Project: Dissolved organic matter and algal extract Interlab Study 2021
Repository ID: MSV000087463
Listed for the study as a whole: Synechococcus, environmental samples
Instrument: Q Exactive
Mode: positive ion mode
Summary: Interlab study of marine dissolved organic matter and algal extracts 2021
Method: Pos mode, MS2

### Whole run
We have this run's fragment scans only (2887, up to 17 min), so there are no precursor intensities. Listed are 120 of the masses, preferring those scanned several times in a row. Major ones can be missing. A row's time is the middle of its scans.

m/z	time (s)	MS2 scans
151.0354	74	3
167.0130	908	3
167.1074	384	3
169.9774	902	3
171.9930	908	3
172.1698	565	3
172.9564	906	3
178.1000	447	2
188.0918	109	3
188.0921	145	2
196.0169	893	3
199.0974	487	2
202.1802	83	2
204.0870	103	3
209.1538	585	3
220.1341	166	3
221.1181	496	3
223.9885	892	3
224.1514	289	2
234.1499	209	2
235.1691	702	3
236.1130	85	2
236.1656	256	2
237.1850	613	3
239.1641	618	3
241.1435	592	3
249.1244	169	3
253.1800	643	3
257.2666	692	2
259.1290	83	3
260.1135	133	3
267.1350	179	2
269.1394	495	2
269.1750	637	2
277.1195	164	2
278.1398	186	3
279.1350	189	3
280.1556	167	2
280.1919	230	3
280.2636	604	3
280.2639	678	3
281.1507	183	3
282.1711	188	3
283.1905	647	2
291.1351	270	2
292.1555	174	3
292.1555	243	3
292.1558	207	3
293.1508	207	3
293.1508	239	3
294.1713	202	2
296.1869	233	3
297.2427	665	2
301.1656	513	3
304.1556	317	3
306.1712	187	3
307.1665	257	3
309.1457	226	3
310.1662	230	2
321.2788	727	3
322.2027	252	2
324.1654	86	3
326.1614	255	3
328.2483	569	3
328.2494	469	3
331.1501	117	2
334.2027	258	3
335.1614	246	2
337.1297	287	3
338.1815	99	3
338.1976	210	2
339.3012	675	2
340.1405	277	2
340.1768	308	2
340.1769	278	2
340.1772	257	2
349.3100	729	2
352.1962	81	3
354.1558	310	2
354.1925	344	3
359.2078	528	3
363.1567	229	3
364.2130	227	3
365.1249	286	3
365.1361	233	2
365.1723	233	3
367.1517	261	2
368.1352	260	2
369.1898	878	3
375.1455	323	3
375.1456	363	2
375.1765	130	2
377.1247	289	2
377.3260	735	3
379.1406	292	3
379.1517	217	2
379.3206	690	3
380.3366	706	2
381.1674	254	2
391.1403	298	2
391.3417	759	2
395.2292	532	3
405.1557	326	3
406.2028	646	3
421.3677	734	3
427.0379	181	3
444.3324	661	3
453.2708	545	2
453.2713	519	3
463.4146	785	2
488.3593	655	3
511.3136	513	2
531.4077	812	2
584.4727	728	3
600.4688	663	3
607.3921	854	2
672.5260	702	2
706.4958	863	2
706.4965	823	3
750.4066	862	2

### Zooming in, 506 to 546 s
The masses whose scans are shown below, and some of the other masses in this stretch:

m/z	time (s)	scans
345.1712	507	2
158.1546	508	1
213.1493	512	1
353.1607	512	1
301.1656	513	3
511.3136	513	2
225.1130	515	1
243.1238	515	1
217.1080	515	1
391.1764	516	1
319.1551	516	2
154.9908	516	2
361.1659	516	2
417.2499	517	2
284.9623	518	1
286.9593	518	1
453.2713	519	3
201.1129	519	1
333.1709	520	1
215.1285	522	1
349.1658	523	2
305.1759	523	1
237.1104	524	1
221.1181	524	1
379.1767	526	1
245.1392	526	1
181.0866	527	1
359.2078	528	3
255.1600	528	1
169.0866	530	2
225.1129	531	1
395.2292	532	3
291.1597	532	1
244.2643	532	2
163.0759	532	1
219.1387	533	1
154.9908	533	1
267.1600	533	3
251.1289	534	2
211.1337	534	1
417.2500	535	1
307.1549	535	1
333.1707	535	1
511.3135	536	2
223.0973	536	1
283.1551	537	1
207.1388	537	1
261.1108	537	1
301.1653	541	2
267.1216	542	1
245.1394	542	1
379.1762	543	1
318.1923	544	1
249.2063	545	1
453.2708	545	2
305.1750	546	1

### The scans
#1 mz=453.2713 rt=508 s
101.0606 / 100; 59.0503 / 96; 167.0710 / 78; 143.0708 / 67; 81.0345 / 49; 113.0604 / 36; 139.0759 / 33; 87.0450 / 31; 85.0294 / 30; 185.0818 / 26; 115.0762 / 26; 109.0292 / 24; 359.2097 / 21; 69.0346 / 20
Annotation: Likely formula C21H40O10 ([M+H]+, ion C21H41O10+).
Annotated peaks:
59.0503 C3H7O+
69.0346 C4H5O+
81.0345 C5H5O+
85.0294 C4H5O2+
87.0450 C4H7O2+
101.0606 C5H9O2+
109.0292 C6H5O2+
113.0604 C6H9O2+
115.0762 C6H11O2+
139.0759 C8H11O2+
143.0708 C7H11O3+
167.0710 C9H11O3+
185.0818 C9H13O4+
359.2097 C18H31O7+

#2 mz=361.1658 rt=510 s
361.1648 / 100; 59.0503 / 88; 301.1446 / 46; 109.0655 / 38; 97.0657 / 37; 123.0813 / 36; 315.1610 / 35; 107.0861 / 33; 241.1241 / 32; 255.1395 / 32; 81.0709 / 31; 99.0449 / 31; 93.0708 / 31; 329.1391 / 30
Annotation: Likely formula C20H24O6 ([M+H]+, ion C20H25O6+).
Annotated peaks:
59.0503 C3H7O+
81.0709 C6H9+
93.0708 C7H9+
97.0657 C6H9O+
99.0449 C5H7O2+
107.0861 C8H11+
109.0655 C7H9O+
241.1241 C16H17O2+
255.1395 C17H19O2+
301.1446 C18H21O4+
315.1610 C19H23O4+
329.1391 C19H21O5+
361.1648 precursor

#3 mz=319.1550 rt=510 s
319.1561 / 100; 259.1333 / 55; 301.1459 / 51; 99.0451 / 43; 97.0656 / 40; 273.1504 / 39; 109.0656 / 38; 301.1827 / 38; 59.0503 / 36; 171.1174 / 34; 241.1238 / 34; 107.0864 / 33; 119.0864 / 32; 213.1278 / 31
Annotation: Tentative composition C18H23O5+.
Annotated peaks:
59.0503 C3H7O+
97.0656 C6H9O+
99.0451 C5H7O2+
107.0864 C8H11+
109.0656 C7H9O+
119.0864 C9H11+
171.1174 C13H15+
213.1278 C15H17O+
241.1238 C16H17O2+
259.1333 C16H19O3+
273.1504 C17H21O3+
301.1459 C18H21O4+
319.1561 precursor
Structure candidates for C18H22O5 [M+H]+, most likely first:
Eurycolactone D, CC1CC(=O)C2(C)C1=CC(=O)C1(C)C3C(=O)OC(C3C)C(O)C21 (0.15)
other (0.85)

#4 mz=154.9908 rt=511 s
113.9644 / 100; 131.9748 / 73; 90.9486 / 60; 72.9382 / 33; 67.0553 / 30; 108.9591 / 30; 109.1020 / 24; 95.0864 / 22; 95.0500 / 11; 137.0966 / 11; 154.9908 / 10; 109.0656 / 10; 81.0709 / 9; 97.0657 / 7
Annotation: Reads as iron adduct ion (FeC4H7N2O+).

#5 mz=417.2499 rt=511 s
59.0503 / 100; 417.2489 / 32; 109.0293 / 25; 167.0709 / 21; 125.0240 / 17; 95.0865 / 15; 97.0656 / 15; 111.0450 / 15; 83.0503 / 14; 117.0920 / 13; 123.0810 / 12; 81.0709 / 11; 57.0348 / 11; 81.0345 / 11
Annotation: Comes out with scan 1, and together they fit one molecule, C21H40O10, as [M+H]+ there and [M+H-2H2O]+ here. So this ion is probably C21H37O8+.
Annotated peaks:
57.0348 C3H5O+
59.0503 C3H7O+
81.0345 C5H5O+
81.0709 C6H9+
83.0503 C5H7O+
95.0865 C7H11+
97.0656 C6H9O+
109.0293 C6H5O2+
111.0450 C6H7O2+
117.0920 C6H13O2+
125.0240 C6H5O3+
167.0709 C9H11O3+
417.2489 precursor

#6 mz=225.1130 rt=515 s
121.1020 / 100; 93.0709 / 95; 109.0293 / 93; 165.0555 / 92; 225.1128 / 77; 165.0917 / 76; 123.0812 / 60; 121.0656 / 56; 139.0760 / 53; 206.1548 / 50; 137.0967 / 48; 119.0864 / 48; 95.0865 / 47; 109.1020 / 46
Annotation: Likely formula C12H16O4 ([M+H]+, ion C12H17O4+).
Annotated peaks:
93.0709 C7H9+
95.0865 C7H11+
109.0293 C6H5O2+
109.1020 C8H13+
119.0864 C9H11+
121.0656 C8H9O+
139.0760 C8H11O2+
165.0555 C9H9O3+
165.0917 C10H13O2+
225.1128 precursor

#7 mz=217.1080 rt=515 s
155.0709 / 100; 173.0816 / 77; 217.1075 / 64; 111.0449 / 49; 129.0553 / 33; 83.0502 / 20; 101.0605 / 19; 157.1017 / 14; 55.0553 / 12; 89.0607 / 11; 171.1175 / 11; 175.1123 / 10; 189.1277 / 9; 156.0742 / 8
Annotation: Tentatively Lactone G (AA-DEG), O=C1CCCCC(=O)OCCOCCO1 or a related isomer (C10H16O5, [M+H]+).
Annotated peaks:
55.0553 C4H7+
83.0502 C5H7O+
89.0607 C4H9O2+
101.0605 C5H9O2+
111.0449 C6H7O2+
129.0553 C6H9O3+
155.0709 C8H11O3+
173.0816 C8H13O4+
217.1075 precursor
Structure candidates for C10H16O5 [M+H]+, most likely first:
Lactone G (AA-DEG), O=C1CCCCC(=O)OCCOCCO1 (0.35)
other (0.65)

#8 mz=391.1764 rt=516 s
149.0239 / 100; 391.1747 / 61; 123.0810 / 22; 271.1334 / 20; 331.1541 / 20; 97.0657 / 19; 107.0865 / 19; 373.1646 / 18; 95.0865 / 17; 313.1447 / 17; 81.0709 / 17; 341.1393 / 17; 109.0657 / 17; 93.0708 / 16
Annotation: Likely formula C21H26O7 ([M+H]+, ion C21H27O7+).
Annotated peaks:
81.0709 C6H9+
93.0708 C7H9+
95.0865 C7H11+
97.0657 C6H9O+
107.0865 C8H11+
109.0657 C7H9O+
149.0239 C8H5O3+
271.1334 C17H19O3+
313.1447 C19H21O4+
331.1541 C19H23O5+
341.1393 C20H21O5+
373.1646 C21H25O6+
391.1747 precursor

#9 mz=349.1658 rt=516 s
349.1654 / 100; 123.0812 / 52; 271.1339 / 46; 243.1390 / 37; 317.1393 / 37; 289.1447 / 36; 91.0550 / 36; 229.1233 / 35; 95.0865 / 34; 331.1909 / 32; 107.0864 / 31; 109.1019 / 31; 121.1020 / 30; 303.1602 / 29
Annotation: Likely formula C19H24O6 ([M+H]+, ion C19H25O6+).
Annotated peaks:
91.0550 C7H7+
95.0865 C7H11+
107.0864 C8H11+
109.1019 C8H13+
229.1233 C15H17O2+
243.1390 C16H19O2+
271.1339 C17H19O3+
289.1447 C17H21O4+
303.1602 C18H23O4+
317.1393 C18H21O5+
349.1654 precursor

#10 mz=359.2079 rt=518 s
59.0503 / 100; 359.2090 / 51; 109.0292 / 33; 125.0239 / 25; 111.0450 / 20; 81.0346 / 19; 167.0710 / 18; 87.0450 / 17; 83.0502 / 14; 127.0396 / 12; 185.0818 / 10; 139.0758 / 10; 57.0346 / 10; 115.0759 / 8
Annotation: Likely formula C18H30O7 ([M+H]+, ion C18H31O7+).
Annotated peaks:
57.0346 C3H5O+
59.0503 C3H7O+
81.0346 C5H5O+
83.0502 C5H7O+
87.0450 C4H7O2+
109.0292 C6H5O2+
111.0450 C6H7O2+
115.0759 C6H11O2+
125.0239 C6H5O3+
127.0396 C6H7O3+
139.0758 C8H11O2+
167.0710 C9H11O3+
185.0818 C9H13O4+
359.2090 precursor

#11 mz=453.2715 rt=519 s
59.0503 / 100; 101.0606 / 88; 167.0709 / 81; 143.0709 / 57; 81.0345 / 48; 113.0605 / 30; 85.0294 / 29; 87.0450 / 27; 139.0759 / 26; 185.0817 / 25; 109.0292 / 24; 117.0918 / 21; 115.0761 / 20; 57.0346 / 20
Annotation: Likely formula C21H40O10 ([M+H]+, ion C21H41O10+).
Annotated peaks:
57.0346 C3H5O+
59.0503 C3H7O+
81.0345 C5H5O+
85.0294 C4H5O2+
87.0450 C4H7O2+
101.0606 C5H9O2+
109.0292 C6H5O2+
113.0605 C6H9O2+
115.0761 C6H11O2+
117.0918 C6H13O2+
139.0759 C8H11O2+
143.0709 C7H11O3+
167.0709 C9H11O3+
185.0817 C9H13O4+

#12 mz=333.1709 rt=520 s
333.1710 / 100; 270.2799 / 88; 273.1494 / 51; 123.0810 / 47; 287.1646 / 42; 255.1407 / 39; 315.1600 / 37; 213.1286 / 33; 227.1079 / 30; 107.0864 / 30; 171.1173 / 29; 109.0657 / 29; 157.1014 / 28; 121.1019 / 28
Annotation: Ion formula C19H25O5+; adduct and structure open.
Annotated peaks:
107.0864 C8H11+
109.0657 C7H9O+
157.1014 C12H13+
171.1173 C13H15+
213.1286 C15H17O+
227.1079 C15H15O2+
255.1407 C17H19O2+
273.1494 C17H21O3+
287.1646 C18H23O3+
315.1600 C19H23O4+
333.1710 precursor

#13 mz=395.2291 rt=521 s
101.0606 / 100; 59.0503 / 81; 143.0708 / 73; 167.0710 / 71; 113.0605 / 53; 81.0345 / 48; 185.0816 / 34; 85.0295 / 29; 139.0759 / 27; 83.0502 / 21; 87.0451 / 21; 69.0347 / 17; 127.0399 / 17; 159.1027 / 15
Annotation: Tentative composition C18H35O9+.
Annotated peaks:
59.0503 C3H7O+
69.0347 C4H5O+
81.0345 C5H5O+
83.0502 C5H7O+
85.0295 C4H5O2+
87.0451 C4H7O2+
101.0606 C5H9O2+
113.0605 C6H9O2+
127.0399 C6H7O3+
139.0759 C8H11O2+
143.0708 C7H11O3+
159.1027 C8H15O3+
167.0710 C9H11O3+
185.0816 C9H13O4+

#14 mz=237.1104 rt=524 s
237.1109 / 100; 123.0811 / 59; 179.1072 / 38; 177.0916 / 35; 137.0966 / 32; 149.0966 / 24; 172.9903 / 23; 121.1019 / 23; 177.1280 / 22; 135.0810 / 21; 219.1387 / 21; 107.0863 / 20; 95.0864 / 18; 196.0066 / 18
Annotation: Tentative composition C13H17O4+. Another ion of the same compound would help confirm this.
Annotated peaks:
95.0864 C7H11+
107.0863 C8H11+
135.0810 C9H11O+
149.0966 C10H13O+
177.0916 C11H13O2+
179.1072 C11H15O2+
237.1109 precursor

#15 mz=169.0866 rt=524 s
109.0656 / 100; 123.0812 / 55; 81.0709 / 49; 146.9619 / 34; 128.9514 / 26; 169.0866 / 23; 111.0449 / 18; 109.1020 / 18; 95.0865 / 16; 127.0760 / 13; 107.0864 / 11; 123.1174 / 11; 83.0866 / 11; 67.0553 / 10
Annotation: Likely formula C9H12O3 ([M+H]+, ion C9H13O3+).
Annotated peaks:
67.0553 C5H7+
81.0709 C6H9+
83.0866 C6H11+
95.0865 C7H11+
107.0864 C8H11+
109.0656 C7H9O+
111.0449 C6H7O2+
127.0760 C7H11O2+
169.0866 precursor
Structure candidates for C9H12O3 [M+H]+, most likely first:
3-methyl-2-(3-oxobutyl)-2H-furan-5-one, CC(=O)CCC1OC(=O)C=C1C (0.24)
3,5-dimethyl-5-(2-oxopropyl)furan-2-one, CC(=O)CC1(C)C=C(C)C(=O)O1 (0.14)
CC(=O)CCC1=C(C)COC1=O (in silico) (0.05)
other (0.57)

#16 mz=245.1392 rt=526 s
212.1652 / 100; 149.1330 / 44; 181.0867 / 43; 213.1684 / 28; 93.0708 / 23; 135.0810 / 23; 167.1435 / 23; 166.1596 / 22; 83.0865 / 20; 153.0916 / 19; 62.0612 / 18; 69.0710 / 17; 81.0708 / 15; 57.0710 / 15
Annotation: Likely formula C12H20O5 ([M+H]+, ion C12H21O5+).
Annotated peaks:
57.0710 C4H9+
69.0710 C5H9+
81.0708 C6H9+
83.0865 C6H11+
93.0708 C7H9+
135.0810 C9H11O+
149.1330 C11H17+
153.0916 C9H13O2+
167.1435 C11H19O+
181.0867 C10H13O3+

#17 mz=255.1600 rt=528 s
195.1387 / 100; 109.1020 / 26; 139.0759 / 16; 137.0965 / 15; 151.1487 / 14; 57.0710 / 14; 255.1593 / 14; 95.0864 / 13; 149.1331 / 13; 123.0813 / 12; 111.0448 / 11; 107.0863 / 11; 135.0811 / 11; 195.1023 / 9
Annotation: Likely formula C14H22O4 ([M+H]+, ion C14H23O4+).
Annotated peaks:
57.0710 C4H9+
95.0864 C7H11+
107.0863 C8H11+
109.1020 C8H13+
111.0448 C6H7O2+
135.0811 C9H11O+
139.0759 C8H11O2+
149.1331 C11H17+
151.1487 C11H19+
195.1023 C11H15O3+
195.1387 C12H19O2+
255.1593 precursor

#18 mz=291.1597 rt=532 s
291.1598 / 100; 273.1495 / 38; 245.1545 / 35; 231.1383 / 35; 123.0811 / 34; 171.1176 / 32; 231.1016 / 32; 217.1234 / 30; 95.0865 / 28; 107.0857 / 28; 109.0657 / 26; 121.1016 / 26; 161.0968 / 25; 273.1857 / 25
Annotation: Ion formula C17H23O4+; adduct and structure open.
Annotated peaks:
95.0865 C7H11+
107.0857 C8H11+
109.0657 C7H9O+
161.0968 C11H13O+
171.1176 C13H15+
217.1234 C14H17O2+
231.1016 C14H15O3+
231.1383 C15H19O2+
245.1545 C16H21O2+
273.1495 C17H21O3+
291.1598 precursor

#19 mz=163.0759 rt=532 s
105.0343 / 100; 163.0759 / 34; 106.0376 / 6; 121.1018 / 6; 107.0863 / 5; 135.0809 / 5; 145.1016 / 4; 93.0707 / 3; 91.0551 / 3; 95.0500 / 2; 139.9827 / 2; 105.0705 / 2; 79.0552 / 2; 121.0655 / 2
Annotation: Ion formula C10H11O2+; adduct and structure open.
Annotated peaks:
105.0343 C7H5O+
107.0863 C8H11+
135.0809 C9H11O+
163.0759 precursor
Structure candidates for C10H10O2 [M+H]+, most likely first:
Allyl benzoate, C=CCOC(=O)c1ccccc1 (0.38)
Benzoylacetone, CC(=O)CC(=O)c1ccccc1 (0.10)
cyclopropyl benzoate, O=C(OC1CC1)c1ccccc1 (0.06)
other (0.46)

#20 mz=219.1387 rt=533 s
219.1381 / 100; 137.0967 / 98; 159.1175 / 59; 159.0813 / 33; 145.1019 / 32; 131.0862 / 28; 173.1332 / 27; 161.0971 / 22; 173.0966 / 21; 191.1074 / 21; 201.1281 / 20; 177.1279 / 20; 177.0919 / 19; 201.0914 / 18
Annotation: Appears at about the same time as scan 17, and together they fit one molecule, C14H22O4, as [M+H]+ there and [M+H-2H2O]+ here. The ion is then C14H19O2+.
Annotated peaks:
131.0862 C10H11+
145.1019 C11H13+
159.0813 C11H11O+
159.1175 C12H15+
161.0971 C11H13O+
173.0966 C12H13O+
173.1332 C13H17+
177.0919 C11H13O2+
177.1279 C12H17O+
191.1074 C12H15O2+
201.1281 C14H17O+
219.1381 precursor

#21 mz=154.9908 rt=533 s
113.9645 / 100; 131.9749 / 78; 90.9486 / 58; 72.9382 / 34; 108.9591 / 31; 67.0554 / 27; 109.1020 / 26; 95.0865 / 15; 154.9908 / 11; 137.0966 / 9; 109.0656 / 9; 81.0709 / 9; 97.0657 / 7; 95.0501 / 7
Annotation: Reads as iron adduct ion (FeC4H7N2O+).

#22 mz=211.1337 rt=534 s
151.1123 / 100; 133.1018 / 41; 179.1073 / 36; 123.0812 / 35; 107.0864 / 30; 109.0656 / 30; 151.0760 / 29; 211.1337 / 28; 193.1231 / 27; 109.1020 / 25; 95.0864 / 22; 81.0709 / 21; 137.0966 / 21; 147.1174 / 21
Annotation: Ion formula C12H19O3+; adduct and structure open.
Annotated peaks:
81.0709 C6H9+
95.0864 C7H11+
107.0864 C8H11+
109.0656 C7H9O+
109.1020 C8H13+
147.1174 C11H15+
151.0760 C9H11O2+
151.1123 C10H15O+
179.1073 C11H15O2+
193.1231 C12H17O2+
211.1337 precursor

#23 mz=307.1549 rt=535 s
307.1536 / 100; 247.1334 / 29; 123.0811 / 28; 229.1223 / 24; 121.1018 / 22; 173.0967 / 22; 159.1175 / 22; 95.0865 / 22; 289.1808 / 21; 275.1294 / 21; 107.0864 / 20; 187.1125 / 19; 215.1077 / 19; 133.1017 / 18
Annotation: Ion formula C17H23O5+; adduct and structure open.
Annotated peaks:
95.0865 C7H11+
107.0864 C8H11+
159.1175 C12H15+
173.0967 C12H13O+
187.1125 C13H15O+
215.1077 C14H15O2+
229.1223 C15H17O2+
247.1334 C15H19O3+
275.1294 C16H19O4+
307.1536 precursor

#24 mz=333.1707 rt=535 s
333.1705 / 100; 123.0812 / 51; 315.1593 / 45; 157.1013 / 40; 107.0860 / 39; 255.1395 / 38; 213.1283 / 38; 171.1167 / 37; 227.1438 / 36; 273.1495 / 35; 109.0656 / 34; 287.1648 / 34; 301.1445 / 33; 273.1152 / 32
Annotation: Ion formula C19H25O5+; adduct and structure open.
Annotated peaks:
107.0860 C8H11+
109.0656 C7H9O+
157.1013 C12H13+
171.1167 C13H15+
213.1283 C15H17O+
227.1438 C16H19O+
255.1395 C17H19O2+
273.1152 C16H17O4+
273.1495 C17H21O3+
287.1648 C18H23O3+
301.1445 C18H21O4+
315.1593 C19H23O4+
333.1705 precursor

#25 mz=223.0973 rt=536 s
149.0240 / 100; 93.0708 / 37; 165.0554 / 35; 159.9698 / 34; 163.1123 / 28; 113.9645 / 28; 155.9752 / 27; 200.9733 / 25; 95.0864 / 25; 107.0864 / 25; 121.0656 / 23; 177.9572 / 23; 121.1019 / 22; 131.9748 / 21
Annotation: Ion formula C12H15O4+; adduct and structure open.
Annotated peaks:
93.0708 C7H9+
95.0864 C7H11+
107.0864 C8H11+
121.0656 C8H9O+
149.0240 C8H5O3+
165.0554 C9H9O3+

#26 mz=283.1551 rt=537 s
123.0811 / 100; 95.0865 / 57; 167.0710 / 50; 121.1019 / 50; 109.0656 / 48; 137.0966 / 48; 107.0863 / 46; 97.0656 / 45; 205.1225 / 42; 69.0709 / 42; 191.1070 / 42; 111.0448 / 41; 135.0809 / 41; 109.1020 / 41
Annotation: Likely formula C15H22O5 ([M+H]+, ion C15H23O5+).
Annotated peaks:
69.0709 C5H9+
95.0865 C7H11+
97.0656 C6H9O+
107.0863 C8H11+
109.0656 C7H9O+
109.1020 C8H13+
111.0448 C6H7O2+
135.0809 C9H11O+
167.0710 C9H11O3+
191.1070 C12H15O2+
205.1225 C13H17O2+
Structure candidates for C15H22O5 [M+H]+, most likely first:
artemisinin, CC1CCC2C(C)C(=O)OC3OC4(C)CCC1C32OO4 (0.45)
CC(C)C1C=C2C(=O)C(C)(C)C(=O)C(C)(C)C2(O)OO1 (0.09)
CC(=O)OC1CCC(C)(C)C23C=CC(C)(OO2)OC13C (0.07)
COC12OOC(C)(C)C=C1C(=O)C(C)(C)C(=O)C2(C)C (0.05)
other (0.34)

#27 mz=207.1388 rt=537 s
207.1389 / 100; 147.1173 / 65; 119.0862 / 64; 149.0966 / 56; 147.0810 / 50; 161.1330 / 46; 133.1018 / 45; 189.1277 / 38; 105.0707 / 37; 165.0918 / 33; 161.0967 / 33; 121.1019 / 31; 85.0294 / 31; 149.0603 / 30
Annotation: Ion formula C13H19O2+; adduct and structure open. A better scan would help confirm this.
Annotated peaks:
85.0294 C4H5O2+
105.0707 C8H9+
119.0862 C9H11+
147.0810 C10H11O+
147.1173 C11H15+
149.0603 C9H9O2+
149.0966 C10H13O+
161.0967 C11H13O+
161.1330 C12H17+
165.0918 C10H13O2+
189.1277 C13H17O+
207.1389 precursor

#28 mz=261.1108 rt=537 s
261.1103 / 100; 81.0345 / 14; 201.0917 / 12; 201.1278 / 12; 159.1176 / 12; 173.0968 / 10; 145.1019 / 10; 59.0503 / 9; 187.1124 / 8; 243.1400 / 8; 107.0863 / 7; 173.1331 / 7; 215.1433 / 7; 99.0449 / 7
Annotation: Ion formula C15H17O4+; adduct and structure open. May be an in-source fragment.
Annotated peaks:
59.0503 C3H7O+
81.0345 C5H5O+
99.0449 C5H7O2+
107.0863 C8H11+
145.1019 C11H13+
159.1176 C12H15+
173.0968 C12H13O+
173.1331 C13H17+
187.1124 C13H15O+
201.0917 C13H13O2+
261.1103 precursor

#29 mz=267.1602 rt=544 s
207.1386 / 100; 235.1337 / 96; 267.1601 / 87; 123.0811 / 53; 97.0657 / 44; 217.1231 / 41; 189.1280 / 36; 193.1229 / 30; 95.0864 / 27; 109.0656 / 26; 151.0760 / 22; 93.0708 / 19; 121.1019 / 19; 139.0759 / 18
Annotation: Ion formula C15H23O4+; adduct and structure open.
Annotated peaks:
93.0708 C7H9+
95.0864 C7H11+
97.0657 C6H9O+
109.0656 C7H9O+
139.0759 C8H11O2+
151.0760 C9H11O2+
189.1280 C13H17O+
193.1229 C12H17O2+
207.1386 C13H19O2+
217.1231 C14H17O2+
235.1337 C14H19O3+
267.1601 precursor

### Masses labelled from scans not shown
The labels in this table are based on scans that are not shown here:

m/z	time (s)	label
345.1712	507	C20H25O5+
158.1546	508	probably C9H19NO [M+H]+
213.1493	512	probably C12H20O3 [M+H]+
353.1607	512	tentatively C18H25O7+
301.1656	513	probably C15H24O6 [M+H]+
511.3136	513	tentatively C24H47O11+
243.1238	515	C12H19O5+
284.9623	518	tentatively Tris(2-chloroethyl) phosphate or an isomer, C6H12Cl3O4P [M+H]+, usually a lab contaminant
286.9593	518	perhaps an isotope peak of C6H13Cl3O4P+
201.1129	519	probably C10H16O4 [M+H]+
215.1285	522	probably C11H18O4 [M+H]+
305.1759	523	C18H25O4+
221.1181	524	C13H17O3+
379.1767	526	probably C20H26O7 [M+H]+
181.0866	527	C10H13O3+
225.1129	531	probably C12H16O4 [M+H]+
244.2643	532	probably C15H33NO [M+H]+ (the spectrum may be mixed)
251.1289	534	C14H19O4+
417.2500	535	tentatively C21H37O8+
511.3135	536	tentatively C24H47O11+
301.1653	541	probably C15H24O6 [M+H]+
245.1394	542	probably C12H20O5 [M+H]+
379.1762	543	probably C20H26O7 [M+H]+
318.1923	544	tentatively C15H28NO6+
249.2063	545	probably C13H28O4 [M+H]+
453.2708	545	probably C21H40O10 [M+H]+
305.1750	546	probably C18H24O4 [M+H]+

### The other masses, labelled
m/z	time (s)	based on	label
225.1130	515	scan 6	probably C12H16O4 [M+H]+
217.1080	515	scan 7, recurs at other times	tentatively Lactone G (AA-DEG) or an isomer, C10H16O5 [M+H]+, usually a lab contaminant (perhaps background, or a peak's tail)
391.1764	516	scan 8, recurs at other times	probably C21H26O7 [M+H]+ (perhaps background, or a peak's tail)
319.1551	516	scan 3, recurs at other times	tentatively C18H23O5+ (perhaps background, or a peak's tail)
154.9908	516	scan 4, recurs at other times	probably an iron adduct ion (perhaps background, or a peak's tail)
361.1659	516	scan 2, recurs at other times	probably C20H24O6 [M+H]+ (perhaps background, or a peak's tail)
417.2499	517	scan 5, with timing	probably [M+H-2H2O]+ of the molecule that gives 453.2713 (C21H40O10)
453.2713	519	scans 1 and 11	probably C21H40O10 [M+H]+
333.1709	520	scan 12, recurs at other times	C19H25O5+ (perhaps background, or a peak's tail)
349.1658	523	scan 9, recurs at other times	probably C19H24O6 [M+H]+ (perhaps background, or a peak's tail)
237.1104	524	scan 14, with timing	tentatively C13H17O4+, though it may just be [M+Na]+ of the molecule that gives 215.1285 (C11H18O4)
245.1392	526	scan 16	probably C12H20O5 [M+H]+
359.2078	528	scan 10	probably C18H30O7 [M+H]+
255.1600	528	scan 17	probably C14H22O4 [M+H]+
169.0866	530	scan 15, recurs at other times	probably C9H12O3 [M+H]+ (perhaps background, or a peak's tail)
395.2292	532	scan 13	tentatively C18H35O9+
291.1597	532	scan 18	C17H23O4+
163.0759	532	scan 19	C10H11O2+
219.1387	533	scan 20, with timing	probably [M+H-2H2O]+ of the molecule that gives 255.1600 (C14H22O4)
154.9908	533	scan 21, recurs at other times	probably an iron adduct ion (perhaps background, or a peak's tail)
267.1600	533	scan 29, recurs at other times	C15H23O4+ (perhaps background, or a peak's tail)
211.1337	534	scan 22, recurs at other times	C12H19O3+ (perhaps background, or a peak's tail)
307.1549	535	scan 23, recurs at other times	C17H23O5+ (perhaps background, or a peak's tail)
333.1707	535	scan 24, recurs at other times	C19H25O5+ (perhaps background, or a peak's tail)
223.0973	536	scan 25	C12H15O4+
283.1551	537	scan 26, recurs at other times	probably C15H22O5 [M+H]+ (perhaps background, or a peak's tail)
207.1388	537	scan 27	probably C13H19O2+
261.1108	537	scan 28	probably C15H17O4+
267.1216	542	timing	probably [M+Na]+ of the molecule that gives 245.1394 (C12H20O5)

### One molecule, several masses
- At 519 s, 2 masses probably come from one molecule, C21H40O10: 453.2713 [M+H]+ and 417.2499 [M+H-2H2O]+.
- At 528 s, 2 masses probably come from one molecule, C14H22O4: 255.1600 [M+H]+ and 219.1387 [M+H-2H2O]+.
- At 542 s, 2 masses probably come from one molecule, C12H20O5: 245.1394 [M+H]+ and 267.1216 [M+Na]+.